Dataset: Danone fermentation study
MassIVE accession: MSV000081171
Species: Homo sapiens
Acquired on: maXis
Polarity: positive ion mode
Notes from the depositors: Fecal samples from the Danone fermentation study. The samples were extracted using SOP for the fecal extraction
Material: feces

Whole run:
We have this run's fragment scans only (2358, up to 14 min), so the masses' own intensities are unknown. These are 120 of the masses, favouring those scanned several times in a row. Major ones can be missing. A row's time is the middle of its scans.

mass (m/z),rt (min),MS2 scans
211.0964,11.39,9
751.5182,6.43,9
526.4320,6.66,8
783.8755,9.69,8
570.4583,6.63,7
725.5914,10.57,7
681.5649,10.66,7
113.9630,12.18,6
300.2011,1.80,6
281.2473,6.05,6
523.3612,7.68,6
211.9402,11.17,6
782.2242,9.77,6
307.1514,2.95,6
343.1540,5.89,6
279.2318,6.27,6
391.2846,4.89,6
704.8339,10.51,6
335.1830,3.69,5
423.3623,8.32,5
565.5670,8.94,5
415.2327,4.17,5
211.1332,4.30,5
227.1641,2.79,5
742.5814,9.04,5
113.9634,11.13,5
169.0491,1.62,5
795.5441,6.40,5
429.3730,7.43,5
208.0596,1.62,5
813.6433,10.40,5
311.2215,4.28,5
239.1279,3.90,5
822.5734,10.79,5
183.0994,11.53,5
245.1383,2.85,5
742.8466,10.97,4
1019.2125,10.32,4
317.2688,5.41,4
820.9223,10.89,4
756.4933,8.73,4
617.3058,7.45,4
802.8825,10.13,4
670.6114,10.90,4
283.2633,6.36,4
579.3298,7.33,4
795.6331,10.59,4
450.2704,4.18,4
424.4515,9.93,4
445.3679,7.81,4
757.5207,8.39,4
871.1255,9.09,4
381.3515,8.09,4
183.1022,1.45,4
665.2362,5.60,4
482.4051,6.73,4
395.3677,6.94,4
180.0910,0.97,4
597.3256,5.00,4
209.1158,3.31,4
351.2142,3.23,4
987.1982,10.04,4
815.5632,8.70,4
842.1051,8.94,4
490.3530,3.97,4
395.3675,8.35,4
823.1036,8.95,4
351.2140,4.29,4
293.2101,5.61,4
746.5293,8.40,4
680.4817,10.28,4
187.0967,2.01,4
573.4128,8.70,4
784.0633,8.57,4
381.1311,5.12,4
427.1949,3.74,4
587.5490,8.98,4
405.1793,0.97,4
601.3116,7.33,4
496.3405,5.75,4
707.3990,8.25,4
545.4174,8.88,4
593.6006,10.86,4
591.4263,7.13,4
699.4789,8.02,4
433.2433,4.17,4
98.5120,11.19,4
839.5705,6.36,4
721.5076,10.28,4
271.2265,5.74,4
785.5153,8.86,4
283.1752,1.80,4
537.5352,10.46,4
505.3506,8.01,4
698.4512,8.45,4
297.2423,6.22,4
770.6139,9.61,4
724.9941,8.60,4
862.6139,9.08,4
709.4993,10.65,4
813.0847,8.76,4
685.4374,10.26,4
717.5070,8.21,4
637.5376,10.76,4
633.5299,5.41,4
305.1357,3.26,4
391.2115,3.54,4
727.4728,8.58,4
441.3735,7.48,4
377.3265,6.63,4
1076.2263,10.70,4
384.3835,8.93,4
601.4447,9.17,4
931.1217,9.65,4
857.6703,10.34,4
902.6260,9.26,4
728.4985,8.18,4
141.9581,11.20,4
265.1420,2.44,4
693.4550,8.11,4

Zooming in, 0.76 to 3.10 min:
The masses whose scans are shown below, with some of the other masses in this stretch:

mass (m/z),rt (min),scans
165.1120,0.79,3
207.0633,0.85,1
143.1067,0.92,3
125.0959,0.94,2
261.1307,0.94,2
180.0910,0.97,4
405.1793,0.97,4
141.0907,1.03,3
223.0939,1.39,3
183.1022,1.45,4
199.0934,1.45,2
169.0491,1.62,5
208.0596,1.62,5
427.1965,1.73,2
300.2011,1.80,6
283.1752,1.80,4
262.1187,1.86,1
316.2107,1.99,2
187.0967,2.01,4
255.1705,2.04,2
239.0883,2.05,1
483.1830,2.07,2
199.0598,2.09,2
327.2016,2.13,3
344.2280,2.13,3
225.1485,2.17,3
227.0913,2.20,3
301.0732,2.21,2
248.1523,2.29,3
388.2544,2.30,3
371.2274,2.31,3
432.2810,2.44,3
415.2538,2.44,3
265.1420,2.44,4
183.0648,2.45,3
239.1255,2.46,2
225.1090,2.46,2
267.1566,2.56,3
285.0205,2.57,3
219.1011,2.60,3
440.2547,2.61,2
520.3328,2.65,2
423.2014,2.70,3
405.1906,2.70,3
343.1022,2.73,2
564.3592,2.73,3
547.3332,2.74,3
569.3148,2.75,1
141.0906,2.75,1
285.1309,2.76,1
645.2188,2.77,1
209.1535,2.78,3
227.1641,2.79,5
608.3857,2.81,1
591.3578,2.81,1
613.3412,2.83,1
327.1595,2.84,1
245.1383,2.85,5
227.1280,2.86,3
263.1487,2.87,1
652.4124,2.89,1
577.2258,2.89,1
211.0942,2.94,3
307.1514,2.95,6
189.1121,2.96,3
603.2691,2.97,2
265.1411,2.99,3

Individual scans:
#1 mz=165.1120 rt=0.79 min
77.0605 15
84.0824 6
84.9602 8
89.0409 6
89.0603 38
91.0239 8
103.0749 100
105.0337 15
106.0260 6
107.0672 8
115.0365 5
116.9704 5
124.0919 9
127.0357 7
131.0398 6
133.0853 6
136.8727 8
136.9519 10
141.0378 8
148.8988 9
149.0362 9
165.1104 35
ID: [M+H]+ of C7H16O4; a weak lead is Triethylene glycol monomethyl ether, COCCOCCOCCO or something close to it.
Possible structures for C7H16O4 [M+H]+ (probability): 0.39 Triethylene glycol monomethyl ether, COCCOCCOCCO; 0.61 something else
Peak assignments: 165.1104 precursor; 133.0853 C6H13O3+ (CH4O lost); 103.0749 C5H11O2+ (C2H6O2 lost); 89.0603 C4H9O2+ (C3H8O2 lost); 77.0605 C3H9O2+ (C4H8O2 lost)

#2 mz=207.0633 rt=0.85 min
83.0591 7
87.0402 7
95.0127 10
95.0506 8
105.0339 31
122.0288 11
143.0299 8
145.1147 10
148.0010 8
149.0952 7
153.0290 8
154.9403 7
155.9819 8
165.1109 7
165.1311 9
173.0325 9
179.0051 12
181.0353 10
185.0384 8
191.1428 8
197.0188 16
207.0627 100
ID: By mass alone: 153.0290 C6H5N2O3+, 95.0127 C5H3O2+.

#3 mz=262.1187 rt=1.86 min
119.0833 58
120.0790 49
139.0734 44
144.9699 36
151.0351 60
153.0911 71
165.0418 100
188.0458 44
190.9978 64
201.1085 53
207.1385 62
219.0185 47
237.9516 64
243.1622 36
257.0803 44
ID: Best ion formula, uncertain: C13H16N3O3+.

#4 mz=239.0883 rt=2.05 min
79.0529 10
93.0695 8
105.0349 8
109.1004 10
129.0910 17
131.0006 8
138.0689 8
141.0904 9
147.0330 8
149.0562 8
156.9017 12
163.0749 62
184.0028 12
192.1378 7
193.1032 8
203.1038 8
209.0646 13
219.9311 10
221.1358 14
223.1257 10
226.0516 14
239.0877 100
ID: By mass alone: 129.0910 C7H13O2+, 109.1004 C8H13+, 93.0695 C7H9+.

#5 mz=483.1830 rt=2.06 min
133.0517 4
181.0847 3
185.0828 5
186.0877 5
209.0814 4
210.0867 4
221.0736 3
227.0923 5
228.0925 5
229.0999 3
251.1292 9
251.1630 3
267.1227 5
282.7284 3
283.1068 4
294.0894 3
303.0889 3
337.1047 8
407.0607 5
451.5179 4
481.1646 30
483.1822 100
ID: Candidate ion formulas, none certain: C23H32KN4O3S+, score 0.71. The first would be C23H32N4O3S as [M+K]+. Assuming C23H32KN4O3S+: fragments: 337.1047 C16H18KN4O2+, 283.1068 C16H15N2O3+, 251.1292 C15H15N4+, 228.0925 C8H19KN3S+, 227.0923 C12H11N4O+, 210.0867 C9H12N3O3+, 209.0814 C12H9N4+, 186.0877 C7H12N3O3+, 185.0828 C10H9N4+, 181.0847 C6H14KN4+, 133.0517 C6H5N4+.

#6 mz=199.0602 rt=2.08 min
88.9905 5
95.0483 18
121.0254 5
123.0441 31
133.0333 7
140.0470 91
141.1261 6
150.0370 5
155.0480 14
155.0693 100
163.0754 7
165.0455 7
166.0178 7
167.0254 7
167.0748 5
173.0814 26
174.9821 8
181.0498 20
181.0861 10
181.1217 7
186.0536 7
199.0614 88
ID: C9H11O5+; most likely C9H10O5 as [M+H]+. No structure assigned. Class: Benzene and substituted derivatives.
Peak assignments: 199.0614 precursor; 181.0498 C9H9O4+ (H2O lost); 155.0693 C8H11O3+ (CO2 lost); 140.0470 C7H8O3+•; 123.0441 C7H7O2+ (C2H4O3 lost); 95.0483 C6H7O+

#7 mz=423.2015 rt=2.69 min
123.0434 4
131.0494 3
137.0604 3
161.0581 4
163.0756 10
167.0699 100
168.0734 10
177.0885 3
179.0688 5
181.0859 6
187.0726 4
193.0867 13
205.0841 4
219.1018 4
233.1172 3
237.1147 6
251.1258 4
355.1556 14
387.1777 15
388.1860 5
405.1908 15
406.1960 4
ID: [M+H]+ of C22H30O8; best candidate, uncertain: 5,5'-Dimethoxysecoisolariciresinol, COc1cc(CC(CO)C(CO)Cc2cc(OC)c(O)c(OC)c2)cc(OC)c1O. Class: Dibenzylbutane lignans.
Possible structures for C22H30O8 [M+H]+ (probability): 0.58 5,5'-Dimethoxysecoisolariciresinol, COc1cc(CC(CO)C(CO)Cc2cc(OC)c(O)c(OC)c2)cc(OC)c1O; 0.42 something else
Peak assignments: 405.1908 C22H29O7+ (H2O lost); 387.1777 C22H27O6+ (2 H2O lost); 355.1556 C21H23O5+; 193.0867 C11H13O3+; 181.0859 C10H13O3+; 167.0699 C9H11O3+; 163.0756 C10H11O2+

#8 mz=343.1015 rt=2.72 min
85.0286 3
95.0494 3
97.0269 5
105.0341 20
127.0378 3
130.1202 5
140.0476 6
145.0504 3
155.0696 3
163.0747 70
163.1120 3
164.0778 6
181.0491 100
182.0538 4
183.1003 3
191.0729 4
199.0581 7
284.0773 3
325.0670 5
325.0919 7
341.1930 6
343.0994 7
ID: [M+H-H2O]+ of C15H20O10; a weak lead is COc1cc(C(=O)OCC2OC(O)C(O)C(O)C2O)cc(OC)c1O or something close to it. Class: Tannins.
Peak assignments: 343.0994 precursor; 325.0919 C15H17O8+ (H2O lost); 181.0491 C9H9O4+; 163.0747 C10H11O2+; 105.0341 C7H5O+

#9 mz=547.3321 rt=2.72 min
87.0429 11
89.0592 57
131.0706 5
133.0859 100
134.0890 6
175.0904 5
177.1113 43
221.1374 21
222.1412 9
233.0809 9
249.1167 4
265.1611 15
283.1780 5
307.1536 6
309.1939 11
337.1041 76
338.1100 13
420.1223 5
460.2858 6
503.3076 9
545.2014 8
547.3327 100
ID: [M+H]+ of C24H50O13; best candidate, uncertain: dodecaethylene glycol, OCCOCCOCCOCCOCCOCCOCCOCCOCCOCCOCCOCCO. A better scan would help confirm this.
Possible structures for C24H50O13 [M+H]+ (probability): 0.55 dodecaethylene glycol, OCCOCCOCCOCCOCCOCCOCCOCCOCCOCCOCCOCCO; 0.45 something else
Peak assignments: 547.3327 precursor; 503.3076 C22H47O12+ (C2H4O lost); 233.0809 C13H13O4+; 221.1374 C10H21O5+; 177.1113 C8H17O4+; 133.0859 C6H13O3+; 131.0706 C6H11O3+; 89.0592 C4H9O2+

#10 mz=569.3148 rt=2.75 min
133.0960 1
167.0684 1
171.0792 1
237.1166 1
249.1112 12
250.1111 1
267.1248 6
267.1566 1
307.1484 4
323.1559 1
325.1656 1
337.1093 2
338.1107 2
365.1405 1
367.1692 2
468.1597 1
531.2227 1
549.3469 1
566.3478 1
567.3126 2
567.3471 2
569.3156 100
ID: Appears at about the same time as scan 9, and together they fit one molecule, C24H50O13, as [M+H]+ there and [M+Na]+ here. That would make the ion C24H50NaO13+.

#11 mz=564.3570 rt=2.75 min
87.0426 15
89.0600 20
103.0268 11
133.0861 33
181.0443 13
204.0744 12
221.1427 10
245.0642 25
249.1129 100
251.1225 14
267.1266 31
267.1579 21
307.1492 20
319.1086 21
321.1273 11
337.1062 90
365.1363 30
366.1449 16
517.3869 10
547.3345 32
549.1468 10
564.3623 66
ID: Appears at about the same time as scan 9, and the two masses fit one molecule, C24H50O13, as [M+H]+ there and [M+NH4]+ here. Going by this scan only: By mass alone: 133.0861 C6H13O3+, 89.0600 C4H9O2+. Often a marker: 133.0861 (polyethylene glycol unit), 89.0600 (polyethylene glycol unit); isomers are possible.

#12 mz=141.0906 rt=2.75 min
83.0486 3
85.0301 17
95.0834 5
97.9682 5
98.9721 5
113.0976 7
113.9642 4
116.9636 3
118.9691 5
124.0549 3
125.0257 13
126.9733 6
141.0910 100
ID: Composition C8H13O2+; not identified further. A better scan would help confirm this.

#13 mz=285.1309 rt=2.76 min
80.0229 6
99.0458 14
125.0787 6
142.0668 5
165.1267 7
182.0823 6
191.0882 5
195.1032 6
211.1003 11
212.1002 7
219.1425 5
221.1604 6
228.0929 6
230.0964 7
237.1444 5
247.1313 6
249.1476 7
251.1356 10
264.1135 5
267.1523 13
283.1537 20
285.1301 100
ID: Unassigned.

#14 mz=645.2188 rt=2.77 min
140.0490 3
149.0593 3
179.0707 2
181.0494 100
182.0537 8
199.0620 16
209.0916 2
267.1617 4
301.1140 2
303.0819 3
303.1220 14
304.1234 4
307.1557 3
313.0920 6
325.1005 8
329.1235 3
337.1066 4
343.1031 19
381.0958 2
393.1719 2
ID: Best ion formula, uncertain: C32H37O14+.
Peak assignments: 343.1031 C15H19O9+; 313.0920 C14H17O8+; 303.1220 C17H19O5+; 181.0494 C9H9O4+

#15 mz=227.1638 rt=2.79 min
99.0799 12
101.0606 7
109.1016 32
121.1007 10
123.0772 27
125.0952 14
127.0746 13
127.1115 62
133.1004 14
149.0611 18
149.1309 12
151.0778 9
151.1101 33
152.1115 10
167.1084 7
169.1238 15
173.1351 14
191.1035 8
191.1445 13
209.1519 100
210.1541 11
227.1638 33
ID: Composition C13H23O3+; not identified further. A better scan would help confirm this.

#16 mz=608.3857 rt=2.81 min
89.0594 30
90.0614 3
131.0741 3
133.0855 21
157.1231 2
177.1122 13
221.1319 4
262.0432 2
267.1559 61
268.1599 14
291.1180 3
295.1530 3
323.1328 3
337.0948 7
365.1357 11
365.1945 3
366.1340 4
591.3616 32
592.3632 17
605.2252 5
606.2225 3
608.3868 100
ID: Composition C26H58NO14+; not identified further. A better scan would help confirm this.

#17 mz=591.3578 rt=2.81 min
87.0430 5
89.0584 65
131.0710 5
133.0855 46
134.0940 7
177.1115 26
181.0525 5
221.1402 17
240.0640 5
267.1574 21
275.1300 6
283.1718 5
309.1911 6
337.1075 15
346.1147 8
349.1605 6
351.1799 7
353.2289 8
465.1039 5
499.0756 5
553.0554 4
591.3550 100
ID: Composition C26H55O14+; not identified further. A better scan would help confirm this.

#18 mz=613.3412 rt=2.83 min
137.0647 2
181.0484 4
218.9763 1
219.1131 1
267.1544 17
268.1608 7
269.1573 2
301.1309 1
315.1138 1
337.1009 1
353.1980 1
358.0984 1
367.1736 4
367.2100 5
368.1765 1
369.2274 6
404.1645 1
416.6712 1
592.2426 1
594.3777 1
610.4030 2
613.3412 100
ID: Composition C26H54NaO14+; not identified further. Another ion of the same compound would help confirm this.

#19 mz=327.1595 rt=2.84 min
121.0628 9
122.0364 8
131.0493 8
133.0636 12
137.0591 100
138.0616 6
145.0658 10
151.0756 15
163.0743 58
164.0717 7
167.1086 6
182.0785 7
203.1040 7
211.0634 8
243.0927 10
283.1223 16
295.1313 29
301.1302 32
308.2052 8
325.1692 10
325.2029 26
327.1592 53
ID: Composition C20H23O4+; not identified further. A better scan would help confirm this.
Possible structures for C20H26O6 [M+H-2H2O]+ (probability): 0.23 Secoisolariciresinol, COc1cc(CC(CO)C(CO)Cc2ccc(O)c(OC)c2)ccc1O; 0.77 something else
Peak assignments: 327.1592 precursor; 295.1313 C19H19O3+ (CH4O lost); 163.0743 C10H11O2+; 151.0756 C9H11O2+; 137.0591 C8H9O2+; 131.0493 C9H7O+

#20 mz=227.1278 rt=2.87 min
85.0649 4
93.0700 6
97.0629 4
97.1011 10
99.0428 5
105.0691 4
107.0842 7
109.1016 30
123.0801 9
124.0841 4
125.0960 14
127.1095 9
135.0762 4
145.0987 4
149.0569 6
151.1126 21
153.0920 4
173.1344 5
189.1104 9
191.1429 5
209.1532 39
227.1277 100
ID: Composition C12H19O4+; not identified further. A better scan would help confirm this.

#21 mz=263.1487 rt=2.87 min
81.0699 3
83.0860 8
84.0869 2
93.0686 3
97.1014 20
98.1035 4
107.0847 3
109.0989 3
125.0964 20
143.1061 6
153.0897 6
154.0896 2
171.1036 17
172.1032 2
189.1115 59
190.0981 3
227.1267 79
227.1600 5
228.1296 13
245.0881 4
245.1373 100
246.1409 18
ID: Probably MG 9:1;O2, C12H22O6, as [M+H]+.
Peak assignments: 245.1373 C12H21O5+ (H2O lost); 227.1267 C12H19O4+ (2 H2O lost); 189.1115 C9H17O4+ (C3H6O2 lost); 143.1061 C8H15O2+; 125.0964 C8H13O+; 97.1014 C7H13+; 83.0860 C6H11+

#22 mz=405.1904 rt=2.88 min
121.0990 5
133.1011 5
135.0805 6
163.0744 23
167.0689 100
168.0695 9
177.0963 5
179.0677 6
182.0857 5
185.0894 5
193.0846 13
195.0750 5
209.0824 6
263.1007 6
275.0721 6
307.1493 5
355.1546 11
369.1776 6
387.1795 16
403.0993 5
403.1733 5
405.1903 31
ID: Appears at about the same time as scan 7, and together they fit one molecule, C22H30O8, as [M+H]+ there and [M+H-H2O]+ here. The ion is then C22H29O7+.

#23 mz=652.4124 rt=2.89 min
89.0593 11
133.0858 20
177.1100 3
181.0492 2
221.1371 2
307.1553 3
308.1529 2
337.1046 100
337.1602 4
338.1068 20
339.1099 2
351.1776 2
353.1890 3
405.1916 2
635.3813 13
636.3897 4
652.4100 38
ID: Best ion formula, uncertain: C28H62NO15+.

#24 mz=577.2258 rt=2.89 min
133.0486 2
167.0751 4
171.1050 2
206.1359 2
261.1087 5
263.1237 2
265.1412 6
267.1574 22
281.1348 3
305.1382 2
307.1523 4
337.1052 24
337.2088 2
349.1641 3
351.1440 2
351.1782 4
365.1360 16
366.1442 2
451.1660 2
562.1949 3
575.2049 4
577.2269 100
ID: Best ion formula, uncertain: C27H38NaO12+. A better scan would help confirm this.
Peak assignments: 577.2269 precursor; 365.1360 C20H22NaO5+; 351.1440 C18H23O7+; 349.1641 C19H25O6+; 337.1052 C18H18NaO5+; 305.1382 C17H21O5+; 281.1348 C13H22NaO5+; 265.1412 C13H22NaO4+; 263.1237 C13H20NaO4+; 261.1087 C13H18NaO4+; 133.0486 C5H9O4+

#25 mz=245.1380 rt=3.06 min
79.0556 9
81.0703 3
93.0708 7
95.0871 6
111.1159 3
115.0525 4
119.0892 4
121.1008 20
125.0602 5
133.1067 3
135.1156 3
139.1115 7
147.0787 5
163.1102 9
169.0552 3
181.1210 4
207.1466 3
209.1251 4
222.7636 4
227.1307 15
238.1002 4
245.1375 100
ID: Appears at about the same time as scan 21, and together they fit one molecule, C12H22O6, as [M+H]+ there and [M+H-H2O]+ here. So this ion is probably C12H21O5+.

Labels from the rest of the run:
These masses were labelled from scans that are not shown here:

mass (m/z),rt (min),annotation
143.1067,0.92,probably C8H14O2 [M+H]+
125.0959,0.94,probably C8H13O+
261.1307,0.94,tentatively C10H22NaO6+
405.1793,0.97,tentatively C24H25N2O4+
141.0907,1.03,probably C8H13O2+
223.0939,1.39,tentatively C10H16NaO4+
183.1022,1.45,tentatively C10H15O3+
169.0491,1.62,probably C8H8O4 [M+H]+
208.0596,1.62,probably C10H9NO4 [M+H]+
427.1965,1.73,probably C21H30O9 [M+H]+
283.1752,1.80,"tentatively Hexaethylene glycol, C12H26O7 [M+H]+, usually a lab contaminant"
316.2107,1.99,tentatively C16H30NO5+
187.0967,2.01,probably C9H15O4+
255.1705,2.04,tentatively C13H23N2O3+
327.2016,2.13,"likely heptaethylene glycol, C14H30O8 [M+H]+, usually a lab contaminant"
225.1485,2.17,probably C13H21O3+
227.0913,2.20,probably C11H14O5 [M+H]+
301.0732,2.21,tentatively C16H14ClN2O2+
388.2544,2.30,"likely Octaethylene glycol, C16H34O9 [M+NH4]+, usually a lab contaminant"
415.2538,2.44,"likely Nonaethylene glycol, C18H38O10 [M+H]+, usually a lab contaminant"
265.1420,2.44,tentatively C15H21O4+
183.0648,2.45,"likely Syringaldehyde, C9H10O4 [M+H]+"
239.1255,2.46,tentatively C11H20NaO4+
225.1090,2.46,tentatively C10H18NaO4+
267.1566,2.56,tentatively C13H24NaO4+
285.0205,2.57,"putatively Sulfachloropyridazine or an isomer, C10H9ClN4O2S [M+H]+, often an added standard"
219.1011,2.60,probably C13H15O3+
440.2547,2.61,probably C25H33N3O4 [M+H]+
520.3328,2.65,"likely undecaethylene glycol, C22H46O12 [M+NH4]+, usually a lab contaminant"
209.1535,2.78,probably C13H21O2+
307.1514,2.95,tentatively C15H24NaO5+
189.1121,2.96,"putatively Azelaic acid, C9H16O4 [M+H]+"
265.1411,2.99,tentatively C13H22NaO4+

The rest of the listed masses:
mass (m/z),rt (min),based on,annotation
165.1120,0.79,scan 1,"tentatively Triethylene glycol monomethyl ether or an isomer, C7H16O4 [M+H]+, usually a lab contaminant"
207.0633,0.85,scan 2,unassigned
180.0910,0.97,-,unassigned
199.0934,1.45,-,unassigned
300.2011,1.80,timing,"probably [M+NH4]+ of the molecule that gives 283.1752 (tentatively Hexaethylene glycol), usually a lab contaminant"
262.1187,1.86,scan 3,tentatively C13H16N3O3+
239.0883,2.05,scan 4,unassigned
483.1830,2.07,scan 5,unassigned
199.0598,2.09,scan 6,probably C9H10O5 [M+H]+
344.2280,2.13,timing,"probably [M+NH4]+ of the molecule that gives 327.2016 (likely heptaethylene glycol), usually a lab contaminant"
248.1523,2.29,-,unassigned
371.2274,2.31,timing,"probably [M+H]+ of the molecule that gives 388.2544 (likely Octaethylene glycol), usually a lab contaminant"
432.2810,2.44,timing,"probably [M+NH4]+ of the molecule that gives 415.2538 (likely Nonaethylene glycol), usually a lab contaminant"
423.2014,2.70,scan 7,"tentatively 5,5'-Dimethoxysecoisolariciresinol, C22H30O8 [M+H]+"
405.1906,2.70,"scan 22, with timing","probably [M+H-H2O]+ of the molecule that gives 423.2014 (tentatively 5,5'-Dimethoxysecoisolariciresinol)"
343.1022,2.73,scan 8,"tentatively COc1cc(C(=O)OCC2OC(O)C(O)C(O)C2O)cc(OC)c1O or an isomer, C15H20O10 [M+H-H2O]+"
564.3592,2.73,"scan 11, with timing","probably [M+NH4]+ of the molecule that gives 547.3332 (tentatively dodecaethylene glycol), usually a lab contaminant"
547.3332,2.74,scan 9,"tentatively dodecaethylene glycol, C24H50O13 [M+H]+, usually a lab contaminant"
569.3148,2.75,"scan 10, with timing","probably [M+Na]+ of the molecule that gives 547.3332 (tentatively dodecaethylene glycol), usually a lab contaminant"
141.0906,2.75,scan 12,probably C8H13O2+
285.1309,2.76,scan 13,unassigned
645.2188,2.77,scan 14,tentatively C32H37O14+
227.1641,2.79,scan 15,probably C13H23O3+
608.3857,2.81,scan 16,probably C26H58NO14+
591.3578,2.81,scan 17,"probably C26H55O14+, in a PEG-type series, so probably a contaminant"
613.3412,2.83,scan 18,probably C26H54NaO14+
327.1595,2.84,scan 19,probably C20H23O4+
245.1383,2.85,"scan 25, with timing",probably [M+H-H2O]+ of the molecule that gives 263.1487 (likely MG 9:1;O2)
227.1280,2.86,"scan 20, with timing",probably [M+H-2H2O]+ of the molecule that gives 263.1487 (likely MG 9:1;O2)
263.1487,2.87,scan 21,"likely MG 9:1;O2, C12H22O6 [M+H]+"
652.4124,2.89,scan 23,tentatively C28H62NO15+
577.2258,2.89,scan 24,tentatively C27H38NaO12+
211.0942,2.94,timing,probably [M+Na]+ of the molecule that gives 189.1121 (putatively Azelaic acid)
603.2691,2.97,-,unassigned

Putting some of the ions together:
- At 1.80 min, 2 masses probably come from one molecule, tentatively Hexaethylene glycol (C12H26O7), usually a lab contaminant: 283.1752 [M+H]+ and 300.2011 [M+NH4]+.
- At 2.13 min, 2 masses probably come from one molecule, likely heptaethylene glycol (C14H30O8), usually a lab contaminant: 327.2016 [M+H]+ and 344.2280 [M+NH4]+.
- At 2.30 min, 2 masses probably come from one molecule, likely Octaethylene glycol (C16H34O9), usually a lab contaminant: 388.2544 [M+NH4]+ and 371.2274 [M+H]+.
- At 2.44 min, 2 masses probably come from one molecule, likely Nonaethylene glycol (C18H38O10), usually a lab contaminant: 415.2538 [M+H]+ and 432.2810 [M+NH4]+.
- At 2.70 min, 2 masses probably come from one molecule, tentatively 5,5'-Dimethoxysecoisolariciresinol (C22H30O8): 423.2014 [M+H]+ and 405.1906 [M+H-H2O]+.
- At 2.74 min, 3 masses probably come from one molecule, tentatively dodecaethylene glycol (C24H50O13), usually a lab contaminant: 547.3332 [M+H]+, 569.3148 [M+Na]+ and 564.3592 [M+NH4]+.
- At 2.87 min, 3 masses probably come from one molecule, likely MG 9:1;O2 (C12H22O6): 263.1487 [M+H]+, 245.1383 [M+H-H2O]+ and 227.1280 [M+H-2H2O]+.
- At 2.96 min, 2 masses probably come from one molecule, putatively Azelaic acid (C9H16O4): 189.1121 [M+H]+ and 211.0942 [M+Na]+.